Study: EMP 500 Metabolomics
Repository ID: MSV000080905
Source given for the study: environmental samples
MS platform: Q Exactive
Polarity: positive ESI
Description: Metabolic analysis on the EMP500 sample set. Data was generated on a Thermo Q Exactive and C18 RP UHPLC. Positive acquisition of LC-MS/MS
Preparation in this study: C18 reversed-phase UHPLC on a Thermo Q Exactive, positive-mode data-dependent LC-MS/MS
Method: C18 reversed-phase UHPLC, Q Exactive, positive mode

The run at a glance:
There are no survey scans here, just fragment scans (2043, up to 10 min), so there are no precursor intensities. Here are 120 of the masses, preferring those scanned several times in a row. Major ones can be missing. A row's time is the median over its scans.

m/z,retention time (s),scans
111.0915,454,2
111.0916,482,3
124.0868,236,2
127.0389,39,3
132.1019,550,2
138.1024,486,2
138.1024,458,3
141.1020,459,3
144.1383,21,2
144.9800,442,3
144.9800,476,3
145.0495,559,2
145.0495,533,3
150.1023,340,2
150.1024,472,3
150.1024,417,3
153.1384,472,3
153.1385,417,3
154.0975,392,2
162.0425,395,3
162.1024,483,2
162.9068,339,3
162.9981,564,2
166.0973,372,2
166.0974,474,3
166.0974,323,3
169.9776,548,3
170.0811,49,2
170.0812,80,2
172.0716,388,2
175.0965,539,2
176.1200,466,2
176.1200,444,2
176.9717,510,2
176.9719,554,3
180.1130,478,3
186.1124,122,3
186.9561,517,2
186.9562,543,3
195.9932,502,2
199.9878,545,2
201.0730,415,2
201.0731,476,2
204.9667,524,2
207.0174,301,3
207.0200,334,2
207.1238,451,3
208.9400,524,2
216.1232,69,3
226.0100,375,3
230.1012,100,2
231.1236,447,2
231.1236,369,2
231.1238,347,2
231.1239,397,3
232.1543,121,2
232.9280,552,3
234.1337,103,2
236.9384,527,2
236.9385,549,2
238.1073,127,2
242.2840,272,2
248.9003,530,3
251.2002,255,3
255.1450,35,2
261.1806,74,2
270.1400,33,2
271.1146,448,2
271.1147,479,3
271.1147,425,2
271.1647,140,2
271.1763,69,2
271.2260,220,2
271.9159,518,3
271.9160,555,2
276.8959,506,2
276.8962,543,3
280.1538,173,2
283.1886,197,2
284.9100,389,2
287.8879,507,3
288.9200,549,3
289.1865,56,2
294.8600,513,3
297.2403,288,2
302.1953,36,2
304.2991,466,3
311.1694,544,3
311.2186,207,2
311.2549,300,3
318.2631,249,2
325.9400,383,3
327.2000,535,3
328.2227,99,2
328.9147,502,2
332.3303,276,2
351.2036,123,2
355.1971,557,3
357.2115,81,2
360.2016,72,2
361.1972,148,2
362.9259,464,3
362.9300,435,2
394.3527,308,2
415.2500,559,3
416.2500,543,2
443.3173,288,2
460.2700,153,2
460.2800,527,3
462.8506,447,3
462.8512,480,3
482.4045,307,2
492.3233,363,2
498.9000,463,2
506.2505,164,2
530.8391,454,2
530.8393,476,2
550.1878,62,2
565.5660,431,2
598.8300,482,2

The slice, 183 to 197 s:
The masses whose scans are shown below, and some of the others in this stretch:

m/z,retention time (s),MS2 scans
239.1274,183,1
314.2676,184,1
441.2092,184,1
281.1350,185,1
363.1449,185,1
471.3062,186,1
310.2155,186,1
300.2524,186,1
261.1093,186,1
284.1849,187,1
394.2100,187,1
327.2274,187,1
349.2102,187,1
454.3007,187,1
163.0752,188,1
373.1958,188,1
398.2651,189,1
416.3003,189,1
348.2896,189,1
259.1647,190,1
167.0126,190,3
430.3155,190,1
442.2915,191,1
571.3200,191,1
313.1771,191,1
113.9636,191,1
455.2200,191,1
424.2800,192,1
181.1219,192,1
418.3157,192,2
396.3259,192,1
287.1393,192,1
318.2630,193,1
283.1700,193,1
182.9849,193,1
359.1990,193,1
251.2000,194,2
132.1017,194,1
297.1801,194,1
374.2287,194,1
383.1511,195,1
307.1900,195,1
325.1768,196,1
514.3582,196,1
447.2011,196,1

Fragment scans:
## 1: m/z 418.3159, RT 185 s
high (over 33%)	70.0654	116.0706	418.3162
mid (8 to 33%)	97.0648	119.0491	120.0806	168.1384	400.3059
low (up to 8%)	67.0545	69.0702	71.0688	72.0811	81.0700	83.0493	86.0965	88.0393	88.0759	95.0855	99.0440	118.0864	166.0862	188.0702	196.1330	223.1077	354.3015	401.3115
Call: Tentative composition C22H44NO6+. Confidence 0.51.
Peak assignments:
- 418.3162: C22H44NO6+ precursor
- 400.3059: C22H42NO5+ loss of H2O
- 196.1330: C11H18NO2+
- 168.1384: C10H18NO+
- 120.0806: C8H10N+
- 119.0491: C8H7O+
- 118.0864: C5H12NO2+
- 116.0706: C5H10NO2+
- 97.0648: C6H9O+
- 86.0965: C5H12N+
- 72.0811: C4H10N+
- 70.0654: C4H8N+

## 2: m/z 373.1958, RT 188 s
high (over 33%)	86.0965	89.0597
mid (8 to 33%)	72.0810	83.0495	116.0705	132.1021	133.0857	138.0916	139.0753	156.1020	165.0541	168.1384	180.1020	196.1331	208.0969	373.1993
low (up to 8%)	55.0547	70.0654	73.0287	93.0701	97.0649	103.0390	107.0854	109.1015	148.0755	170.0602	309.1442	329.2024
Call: Low-mass fragments fit 168.1384 C10H18NO+, 156.1020 C8H14NO2+, 138.0916 C8H12NO+, 132.1021 C6H14NO2+, 116.0705 C5H10NO2+, 109.1015 C8H13+, 97.0649 C6H9O+, 93.0701 C7H9+, 89.0597 C4H9O2+, 86.0965 C5H12N+, 83.0495 C5H7O+, 73.0287 C3H5O2+, 72.0810 C4H10N+, 70.0654 C4H8N+, 55.0547 C4H7+. Possible markers: 89.0597 (polyethylene glycol unit), 86.0965 (leucine or isoleucine immonium). Tentative formulas, best first: C17H29N2O7+ 0.29. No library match.

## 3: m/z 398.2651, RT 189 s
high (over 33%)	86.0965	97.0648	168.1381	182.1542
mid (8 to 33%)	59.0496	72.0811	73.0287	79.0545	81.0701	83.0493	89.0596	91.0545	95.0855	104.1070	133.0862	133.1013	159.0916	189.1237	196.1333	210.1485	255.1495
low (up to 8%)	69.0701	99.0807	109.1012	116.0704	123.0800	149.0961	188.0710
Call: C20H36N3O5+; most likely C20H35N3O5 as [M+H]+. No structure assigned. Confidence 0.93.
Peak assignments:
- 210.1485: C12H20NO2+
- 196.1333: C11H18NO2+
- 189.1237: C8H17N2O3+
- 188.0710: C11H10NO2+
- 182.1542: C11H20NO+
- 168.1381: C10H18NO+
- 159.0916: C10H11N2+
- 149.0961: C10H13O+
- 133.1013: C10H13+
- 123.0800: C8H11O+
- 116.0704: C5H10NO2+
- 109.1012: C8H13+
- 104.1070: C5H14NO+
- 99.0807: C6H11O+
- 97.0648: C6H9O+
- 95.0855: C7H11+
- 91.0545: C7H7+
- 86.0965: C5H12N+
- 83.0493: C5H7O+
- 81.0701: C6H9+
- 79.0545: C6H7+
- 73.0287: C3H5O2+
- 72.0811: C4H10N+
- 69.0701: C5H9+
- 59.0496: C3H7O+

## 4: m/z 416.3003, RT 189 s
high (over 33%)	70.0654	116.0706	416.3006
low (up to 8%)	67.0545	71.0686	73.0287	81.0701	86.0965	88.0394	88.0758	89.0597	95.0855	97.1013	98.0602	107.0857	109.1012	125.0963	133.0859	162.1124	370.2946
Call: C22H42NO6+; most likely C22H41NO6 as [M+H]+. No structure assigned. Confidence 0.71.
Peak assignments:
- 416.3006: C22H42NO6+ precursor
- 370.2946: C21H40NO4+ loss of CH2O2
- 116.0706: C5H10NO2+
- 88.0394: C3H6NO2+
- 70.0654: C4H8N+

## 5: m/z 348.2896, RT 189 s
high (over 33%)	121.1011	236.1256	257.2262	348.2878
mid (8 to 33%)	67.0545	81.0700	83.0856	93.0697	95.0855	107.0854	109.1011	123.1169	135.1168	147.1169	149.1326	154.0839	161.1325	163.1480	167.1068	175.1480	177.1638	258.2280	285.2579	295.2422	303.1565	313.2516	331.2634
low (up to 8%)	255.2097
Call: Ion formula C22H38NO2+; adduct and structure open. Confidence 1.00.
Peak assignments:
- 348.2878: C22H38NO2+ precursor
- 331.2634: C22H35O2+ loss of NH3
- 313.2516: C22H33O+ loss of H2O + NH3
- 295.2422: C22H31+ loss of 2 H2O + NH3
- 285.2579: C21H33+ loss of CH5NO2
- 257.2262: C19H29+ loss of C3H9NO2
- 255.2097: C19H27+
- 177.1638: C13H21+
- 175.1480: C13H19+
- 167.1068: C10H15O2+
- 163.1480: C12H19+
- 161.1325: C12H17+
- 149.1326: C11H17+
- 147.1169: C11H15+
- 135.1168: C10H15+
- 123.1169: C9H15+
- 121.1011: C9H13+
- 109.1011: C8H13+
- 107.0854: C8H11+
- 95.0855: C7H11+
- 93.0697: C7H9+
- 83.0856: C6H11+
- 81.0700: C6H9+
- 67.0545: C5H7+

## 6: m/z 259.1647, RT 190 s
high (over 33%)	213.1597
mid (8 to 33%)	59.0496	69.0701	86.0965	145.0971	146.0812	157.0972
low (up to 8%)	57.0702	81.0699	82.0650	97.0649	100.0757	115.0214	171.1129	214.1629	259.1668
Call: Tentatively CC(C)CC(=NO)C(=O)NC(CC(C)C)C(=O)O or a related isomer (C12H22N2O4, [M+H]+). Confidence 0.59.
Peak assignments:
- 259.1668: C12H23N2O4+ precursor
- 213.1597: C11H21N2O2+ loss of CH2O2
- 157.0972: C7H13N2O2+
- 146.0812: C6H12NO3+
- 145.0971: C6H13N2O2+
- 100.0757: C5H10NO+
- 86.0965: C5H12N+
- 69.0701: C5H9+
- 59.0496: C3H7O+

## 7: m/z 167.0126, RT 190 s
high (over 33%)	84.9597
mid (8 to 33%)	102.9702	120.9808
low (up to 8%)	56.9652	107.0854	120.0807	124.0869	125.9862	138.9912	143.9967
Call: Likely inorganic or metal-containing ion. Confidence 0.80.

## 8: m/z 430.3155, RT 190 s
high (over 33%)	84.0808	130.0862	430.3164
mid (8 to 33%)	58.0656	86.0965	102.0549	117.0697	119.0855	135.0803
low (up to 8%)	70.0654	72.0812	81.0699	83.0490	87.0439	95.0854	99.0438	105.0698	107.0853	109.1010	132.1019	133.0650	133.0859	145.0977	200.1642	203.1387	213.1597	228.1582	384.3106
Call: C23H44NO6+; most likely C23H43NO6 as [M+H]+. No structure assigned. This scan alone may not settle the call. Confidence 0.75.
Peak assignments:
- 430.3164: C23H44NO6+ precursor
- 384.3106: C22H42NO4+ loss of CH2O2
- 200.1642: C11H22NO2+
- 135.0803: C9H11O+
- 132.1019: C6H14NO2+
- 130.0862: C6H12NO2+
- 119.0855: C9H11+
- 117.0697: C9H9+
- 109.1010: C8H13+
- 102.0549: C4H8NO2+
- 95.0854: C7H11+
- 87.0439: C4H7O2+
- 86.0965: C5H12N+
- 84.0808: C5H10N+
- 81.0699: C6H9+
- 58.0656: C3H8N+

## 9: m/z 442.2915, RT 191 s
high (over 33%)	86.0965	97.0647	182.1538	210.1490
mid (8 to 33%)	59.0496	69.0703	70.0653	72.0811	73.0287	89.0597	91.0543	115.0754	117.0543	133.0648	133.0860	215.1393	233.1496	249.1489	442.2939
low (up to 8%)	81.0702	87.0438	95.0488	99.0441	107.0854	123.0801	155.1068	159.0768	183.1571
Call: Tentative composition C22H40N3O6+. Confidence 0.61.
Peak assignments:
- 442.2939: C22H40N3O6+ precursor
- 249.1489: C15H21O3+
- 233.1496: C10H21N2O4+
- 215.1393: C10H19N2O3+
- 210.1490: C12H20NO2+
- 182.1538: C11H20NO+
- 159.0768: C6H11N2O3+
- 133.0648: C9H9O+
- 123.0801: C8H11O+
- 117.0543: C5H9O3+
- 115.0754: C6H11O2+
- 97.0647: C6H9O+
- 91.0543: C7H7+
- 86.0965: C5H12N+
- 81.0702: C6H9+
- 73.0287: C3H5O2+
- 72.0811: C4H10N+
- 70.0653: C4H8N+
- 69.0703: C5H9+
- 59.0496: C3H7O+
Chance of each structure for C22H39N3O6 [M+H]+:
- CCC(C)C1NC(=O)C(CC(C)C)OC(=O)C(CC(C)C)OC(=O)C(CCN)NC1=O (in silico) (11%)
- none of these (89%)

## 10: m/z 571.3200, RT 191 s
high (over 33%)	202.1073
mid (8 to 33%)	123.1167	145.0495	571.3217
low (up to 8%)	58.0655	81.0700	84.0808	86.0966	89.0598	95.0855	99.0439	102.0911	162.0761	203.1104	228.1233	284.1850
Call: Low-mass fragments fit 123.1167 C9H15+, 84.0808 C5H10N+, 81.0700 C6H9+. Tentative formulas, best first: C32H47N2O5S+ 0.20. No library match.

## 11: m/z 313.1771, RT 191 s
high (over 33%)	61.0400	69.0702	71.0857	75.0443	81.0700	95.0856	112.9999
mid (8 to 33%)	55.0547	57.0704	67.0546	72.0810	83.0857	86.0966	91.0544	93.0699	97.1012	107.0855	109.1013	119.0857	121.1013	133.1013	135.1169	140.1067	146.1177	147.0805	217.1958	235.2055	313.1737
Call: Low-mass fragments fit 146.1177 C7H16NO2+, 135.1169 C10H15+, 133.1013 C10H13+, 121.1013 C9H13+, 119.0857 C9H11+, 109.1013 C8H13+, 107.0855 C8H11+, 97.1012 C7H13+, 95.0856 C7H11+, 93.0699 C7H9+, 91.0544 C7H7+, 86.0966 C5H12N+, 83.0857 C6H11+, 81.0700 C6H9+, 75.0443 C3H7O2+, 72.0810 C4H10N+, 71.0857 C5H11+, 69.0702 C5H9+, 67.0546 C5H7+, 57.0704 C4H9+, 55.0547 C4H7+. Possible markers: 91.0544 (benzyl or tropylium), 86.0966 (leucine or isoleucine immonium). No formula scored well. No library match.

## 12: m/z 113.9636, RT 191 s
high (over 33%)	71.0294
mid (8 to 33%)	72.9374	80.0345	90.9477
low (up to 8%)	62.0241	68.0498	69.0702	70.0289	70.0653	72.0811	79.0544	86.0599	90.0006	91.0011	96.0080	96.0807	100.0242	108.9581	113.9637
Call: Likely iron adduct ion: FeC2H4NO+. This scan alone may not settle the call. Confidence 0.95.

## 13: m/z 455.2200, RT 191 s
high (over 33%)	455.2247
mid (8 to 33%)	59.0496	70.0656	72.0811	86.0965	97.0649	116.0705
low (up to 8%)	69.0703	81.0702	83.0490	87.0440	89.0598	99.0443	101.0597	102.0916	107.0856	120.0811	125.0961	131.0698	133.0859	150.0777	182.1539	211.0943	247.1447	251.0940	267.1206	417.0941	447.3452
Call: Low-mass fragments fit 133.0859 C6H13O3+, 125.0961 C8H13O+, 120.0811 C8H10N+, 116.0705 C5H10NO2+, 107.0856 C8H11+, 102.0916 C5H12NO+, 99.0443 C5H7O2+, 97.0649 C6H9O+, 89.0598 C4H9O2+, 87.0440 C4H7O2+, 86.0965 C5H12N+, 81.0702 C6H9+, 72.0811 C4H10N+, 70.0656 C4H8N+, 69.0703 C5H9+, 59.0496 C3H7O+. Possible markers: 120.0811 (phenylalanine immonium), 89.0598 (polyethylene glycol unit), 86.0965 (leucine or isoleucine immonium). No formula scored well. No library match.

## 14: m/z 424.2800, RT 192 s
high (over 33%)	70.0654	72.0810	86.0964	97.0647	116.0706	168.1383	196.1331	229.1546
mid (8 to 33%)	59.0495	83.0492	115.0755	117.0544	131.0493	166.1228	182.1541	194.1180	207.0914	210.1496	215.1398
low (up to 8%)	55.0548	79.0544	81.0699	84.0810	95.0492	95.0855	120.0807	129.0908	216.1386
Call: C22H38N3O5+; most likely C22H37N3O5 as [M+H]+. No structure assigned. Confidence 0.77. Likely class: Carboxylic acids and derivatives.
Peak assignments:
- 229.1546: C11H21N2O3+
- 216.1386: C14H18NO+
- 215.1398: C10H19N2O3+
- 210.1496: C12H20NO2+
- 207.0914: C14H11N2+
- 196.1331: C11H18NO2+
- 194.1180: C11H16NO2+
- 182.1541: C11H20NO+
- 168.1383: C10H18NO+
- 166.1228: C10H16NO+
- 131.0493: C9H7O+
- 129.0908: C7H13O2+
- 120.0807: C8H10N+
- 117.0544: C5H9O3+
- 116.0706: C5H10NO2+
- 115.0755: C6H11O2+
- 97.0647: C6H9O+
- 95.0855: C7H11+
- 95.0492: C6H7O+
- 86.0964: C5H12N+
- 84.0810: C5H10N+
- 83.0492: C5H7O+
- 81.0699: C6H9+
- 79.0544: C6H7+
- 72.0810: C4H10N+
- 70.0654: C4H8N+
- 59.0495: C3H7O+
- 55.0548: C4H7+
Chance of each structure for C22H37N3O5 [M+H]+:
- CCC=CC(=O)NC(C(=O)NC(C(=O)N1CCCC1C(=O)O)C(C)CC)C(C)CC (in silico) (11%)
- none of these (89%)

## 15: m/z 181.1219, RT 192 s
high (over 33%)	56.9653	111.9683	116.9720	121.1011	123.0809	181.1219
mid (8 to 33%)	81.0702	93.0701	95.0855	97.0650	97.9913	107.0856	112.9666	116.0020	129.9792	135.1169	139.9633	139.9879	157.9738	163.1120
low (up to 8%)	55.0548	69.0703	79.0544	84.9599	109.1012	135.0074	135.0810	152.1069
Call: C11H17O2+; most likely C11H16O2 as [M+H]+. No structure assigned. Some main peaks are unassigned, so the spectrum may be mixed.

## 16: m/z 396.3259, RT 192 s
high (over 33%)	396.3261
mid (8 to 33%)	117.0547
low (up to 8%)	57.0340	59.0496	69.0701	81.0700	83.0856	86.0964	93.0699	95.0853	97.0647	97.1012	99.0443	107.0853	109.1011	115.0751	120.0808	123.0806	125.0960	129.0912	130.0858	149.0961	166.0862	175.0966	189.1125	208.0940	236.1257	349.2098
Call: Low-mass fragments fit 149.0961 C10H13O+, 129.0912 C7H13O2+, 123.0806 C8H11O+, 120.0808 C8H10N+, 117.0547 C5H9O3+, 109.1011 C8H13+, 107.0853 C8H11+, 99.0443 C5H7O2+, 97.1012 C7H13+, 95.0853 C7H11+, 93.0699 C7H9+, 86.0964 C5H12N+, 83.0856 C6H11+, 81.0700 C6H9+, 69.0701 C5H9+, 59.0496 C3H7O+, 57.0340 C3H5O+. Possible markers: 120.0808 (phenylalanine immonium). No formula scored well. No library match.

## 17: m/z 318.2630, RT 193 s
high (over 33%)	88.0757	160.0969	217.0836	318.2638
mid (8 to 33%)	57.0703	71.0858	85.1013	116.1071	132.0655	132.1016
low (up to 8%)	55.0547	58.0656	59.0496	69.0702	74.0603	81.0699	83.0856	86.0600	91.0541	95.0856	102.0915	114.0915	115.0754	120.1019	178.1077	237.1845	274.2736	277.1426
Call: Tentative composition C17H36NO4+. Another ion of the same compound would help confirm this. Confidence 0.74.
Peak assignments:
- 318.2638: C17H36NO4+ precursor
- 274.2736: C16H36NO2+ loss of CO2
- 237.1845: C15H25O2+
- 178.1077: C7H16NO4+
- 160.0969: C7H14NO3+
- 132.1016: C6H14NO2+
- 132.0655: C5H10NO3+
- 120.1019: C5H14NO2+
- 116.1071: C6H14NO+
- 115.0754: C6H11O2+
- 114.0915: C6H12NO+
- 102.0915: C5H12NO+
- 95.0856: C7H11+
- 91.0541: C7H7+
- 88.0757: C4H10NO+
- 86.0600: C4H8NO+
- 85.1013: C6H13+
- 83.0856: C6H11+
- 81.0699: C6H9+
- 74.0603: C3H8NO+
- 71.0858: C5H11+
- 69.0702: C5H9+
- 59.0496: C3H7O+
- 58.0656: C3H8N+
- 57.0703: C4H9+
- 55.0547: C4H7+

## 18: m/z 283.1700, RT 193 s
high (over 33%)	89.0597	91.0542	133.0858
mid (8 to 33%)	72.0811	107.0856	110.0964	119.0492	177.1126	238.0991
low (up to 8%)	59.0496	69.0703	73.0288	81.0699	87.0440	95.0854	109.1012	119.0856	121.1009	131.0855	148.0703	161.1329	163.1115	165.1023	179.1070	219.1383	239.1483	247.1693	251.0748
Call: Tentative composition C19H23O2+. Confidence 0.59.
Peak assignments:
- 179.1070: C11H15O2+
- 163.1115: C11H15O+
- 119.0856: C9H11+
- 119.0492: C8H7O+
- 107.0856: C8H11+
- 95.0854: C7H11+
- 91.0542: C7H7+
- 87.0440: C4H7O2+
- 81.0699: C6H9+
- 73.0288: C3H5O2+
- 69.0703: C5H9+
- 59.0496: C3H7O+

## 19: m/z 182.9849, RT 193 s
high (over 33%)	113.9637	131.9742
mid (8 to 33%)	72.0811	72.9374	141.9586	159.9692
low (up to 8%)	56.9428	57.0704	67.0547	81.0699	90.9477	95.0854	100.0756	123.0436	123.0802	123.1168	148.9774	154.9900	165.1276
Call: Likely inorganic or metal-containing ion. Confidence 0.80.

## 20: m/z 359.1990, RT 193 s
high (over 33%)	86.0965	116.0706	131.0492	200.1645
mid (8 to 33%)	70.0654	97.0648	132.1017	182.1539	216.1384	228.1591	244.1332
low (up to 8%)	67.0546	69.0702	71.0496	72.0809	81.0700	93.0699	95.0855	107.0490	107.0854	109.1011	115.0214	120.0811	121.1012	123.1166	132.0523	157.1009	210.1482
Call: Low-mass fragments fit 116.0706 C5H10NO2+, 109.1011 C8H13+, 95.0855 C7H11+, 93.0699 C7H9+, 86.0965 C5H12N+, 81.0700 C6H9+, 70.0654 C4H8N+, 69.0702 C5H9+, 67.0546 C5H7+. Possible markers: 86.0965 (leucine or isoleucine immonium). Tentative formulas, best first: C17H31N2O4S+ 0.37. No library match.

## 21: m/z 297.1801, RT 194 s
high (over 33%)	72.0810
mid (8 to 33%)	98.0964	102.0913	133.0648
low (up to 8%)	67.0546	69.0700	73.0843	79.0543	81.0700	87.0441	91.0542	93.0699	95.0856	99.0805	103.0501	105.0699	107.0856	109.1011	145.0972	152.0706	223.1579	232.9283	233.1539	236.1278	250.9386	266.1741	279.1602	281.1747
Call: Tentative composition C15H25N2O4+. Confidence 0.59.
Peak assignments:
- 145.0972: C6H13N2O2+
- 133.0648: C9H9O+
- 102.0913: C5H12NO+
- 98.0964: C6H12N+
- 95.0856: C7H11+
- 87.0441: C4H7O2+
- 72.0810: C4H10N+

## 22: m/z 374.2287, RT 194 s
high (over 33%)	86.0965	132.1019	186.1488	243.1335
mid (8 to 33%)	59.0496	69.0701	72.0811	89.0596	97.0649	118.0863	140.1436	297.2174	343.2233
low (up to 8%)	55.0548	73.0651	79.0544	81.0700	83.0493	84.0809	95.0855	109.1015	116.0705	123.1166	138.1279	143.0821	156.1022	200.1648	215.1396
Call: C17H32N3O6+; most likely C17H31N3O6 as [M+H]+. No structure assigned. Confidence 0.85.
Peak assignments:
- 297.2174: C16H29N2O3+ loss of CH3NO3
- 243.1335: C11H19N2O4+
- 215.1396: C10H19N2O3+
- 186.1488: C10H20NO2+
- 156.1022: C8H14NO2+
- 140.1436: C9H18N+
- 132.1019: C6H14NO2+
- 118.0863: C5H12NO2+
- 116.0705: C5H10NO2+
- 97.0649: C6H9O+
- 95.0855: C7H11+
- 89.0596: C4H9O2+
- 86.0965: C5H12N+
- 83.0493: C5H7O+
- 81.0700: C6H9+
- 73.0651: C4H9O+
- 72.0811: C4H10N+
- 69.0701: C5H9+
- 59.0496: C3H7O+

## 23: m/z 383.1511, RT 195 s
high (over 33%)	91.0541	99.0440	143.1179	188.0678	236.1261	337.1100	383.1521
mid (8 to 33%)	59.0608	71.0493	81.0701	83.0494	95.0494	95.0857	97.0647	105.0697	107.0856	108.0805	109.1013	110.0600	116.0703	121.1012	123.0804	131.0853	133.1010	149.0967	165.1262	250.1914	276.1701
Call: Tentative composition C22H24ClN2O2+. Confidence 0.56.
Peak assignments:
- 383.1521: C22H24ClN2O2+ precursor
- 337.1100: C20H18ClN2O+ loss of C2H6O
- 149.0967: C10H13O+
- 143.1179: C7H15N2O+
- 133.1010: C10H13+
- 131.0853: C10H11+
- 123.0804: C8H11O+
- 121.1012: C9H13+
- 116.0703: C5H10NO2+
- 110.0600: C6H8NO+
- 109.1013: C8H13+
- 108.0805: C7H10N+
- 107.0856: C8H11+
- 105.0697: C8H9+
- 99.0440: C5H7O2+
- 97.0647: C6H9O+
- 95.0857: C7H11+
- 95.0494: C6H7O+
- 91.0541: C7H7+
- 83.0494: C5H7O+
- 81.0701: C6H9+
- 71.0493: C4H7O+
- 59.0608: C2H7N2+

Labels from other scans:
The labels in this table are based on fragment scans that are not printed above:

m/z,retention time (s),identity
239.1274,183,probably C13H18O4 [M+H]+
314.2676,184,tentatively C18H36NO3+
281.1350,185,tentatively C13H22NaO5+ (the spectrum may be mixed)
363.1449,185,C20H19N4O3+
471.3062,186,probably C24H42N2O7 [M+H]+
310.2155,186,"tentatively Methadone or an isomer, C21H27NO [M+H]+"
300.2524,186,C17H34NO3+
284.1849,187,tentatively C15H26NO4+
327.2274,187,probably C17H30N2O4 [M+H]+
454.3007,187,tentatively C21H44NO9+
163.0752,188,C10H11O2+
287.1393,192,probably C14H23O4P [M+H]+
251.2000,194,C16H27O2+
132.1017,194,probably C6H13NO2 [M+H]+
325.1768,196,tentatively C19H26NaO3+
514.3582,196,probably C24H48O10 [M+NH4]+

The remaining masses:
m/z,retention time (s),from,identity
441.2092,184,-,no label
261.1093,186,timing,probably [M+Na]+ of the molecule that gives 239.1274 (C13H18O4)
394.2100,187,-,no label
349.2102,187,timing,probably [M+Na]+ of the molecule that gives 327.2274 (C17H30N2O4)
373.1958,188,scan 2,no label
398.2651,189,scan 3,probably C20H35N3O5 [M+H]+
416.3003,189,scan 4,probably C22H41NO6 [M+H]+
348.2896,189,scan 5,C22H38NO2+
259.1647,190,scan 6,"tentatively CC(C)CC(=NO)C(=O)NC(CC(C)C)C(=O)O or an isomer, C12H22N2O4 [M+H]+"
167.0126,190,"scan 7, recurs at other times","probably an inorganic or metal-containing ion (perhaps background, or a peak's tail)"
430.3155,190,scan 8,probably C23H43NO6 [M+H]+
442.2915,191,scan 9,tentatively C22H40N3O6+
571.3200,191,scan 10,no label
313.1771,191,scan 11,no label
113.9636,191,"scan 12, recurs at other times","probably an iron adduct ion (perhaps background, or a peak's tail)"
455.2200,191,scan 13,no label
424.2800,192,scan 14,probably C22H37N3O5 [M+H]+
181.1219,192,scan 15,probably C11H16O2 [M+H]+ (the spectrum may be mixed)
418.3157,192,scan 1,tentatively C22H44NO6+
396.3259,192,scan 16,no label
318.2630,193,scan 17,tentatively C17H36NO4+
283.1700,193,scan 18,tentatively C19H23O2+
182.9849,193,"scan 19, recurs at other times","probably an inorganic or metal-containing ion (perhaps background, or a peak's tail)"
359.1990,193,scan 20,no label
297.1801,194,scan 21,tentatively C15H25N2O4+
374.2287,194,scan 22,probably C17H31N3O6 [M+H]+
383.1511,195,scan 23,tentatively C22H24ClN2O2+
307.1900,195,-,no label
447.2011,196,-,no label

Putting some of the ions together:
- At 183 s, 2 masses probably come from one molecule, C13H18O4: 239.1274 [M+H]+ and 261.1093 [M+Na]+.
- At 187 s, 2 masses probably come from one molecule, C17H30N2O4: 327.2274 [M+H]+ and 349.2102 [M+Na]+.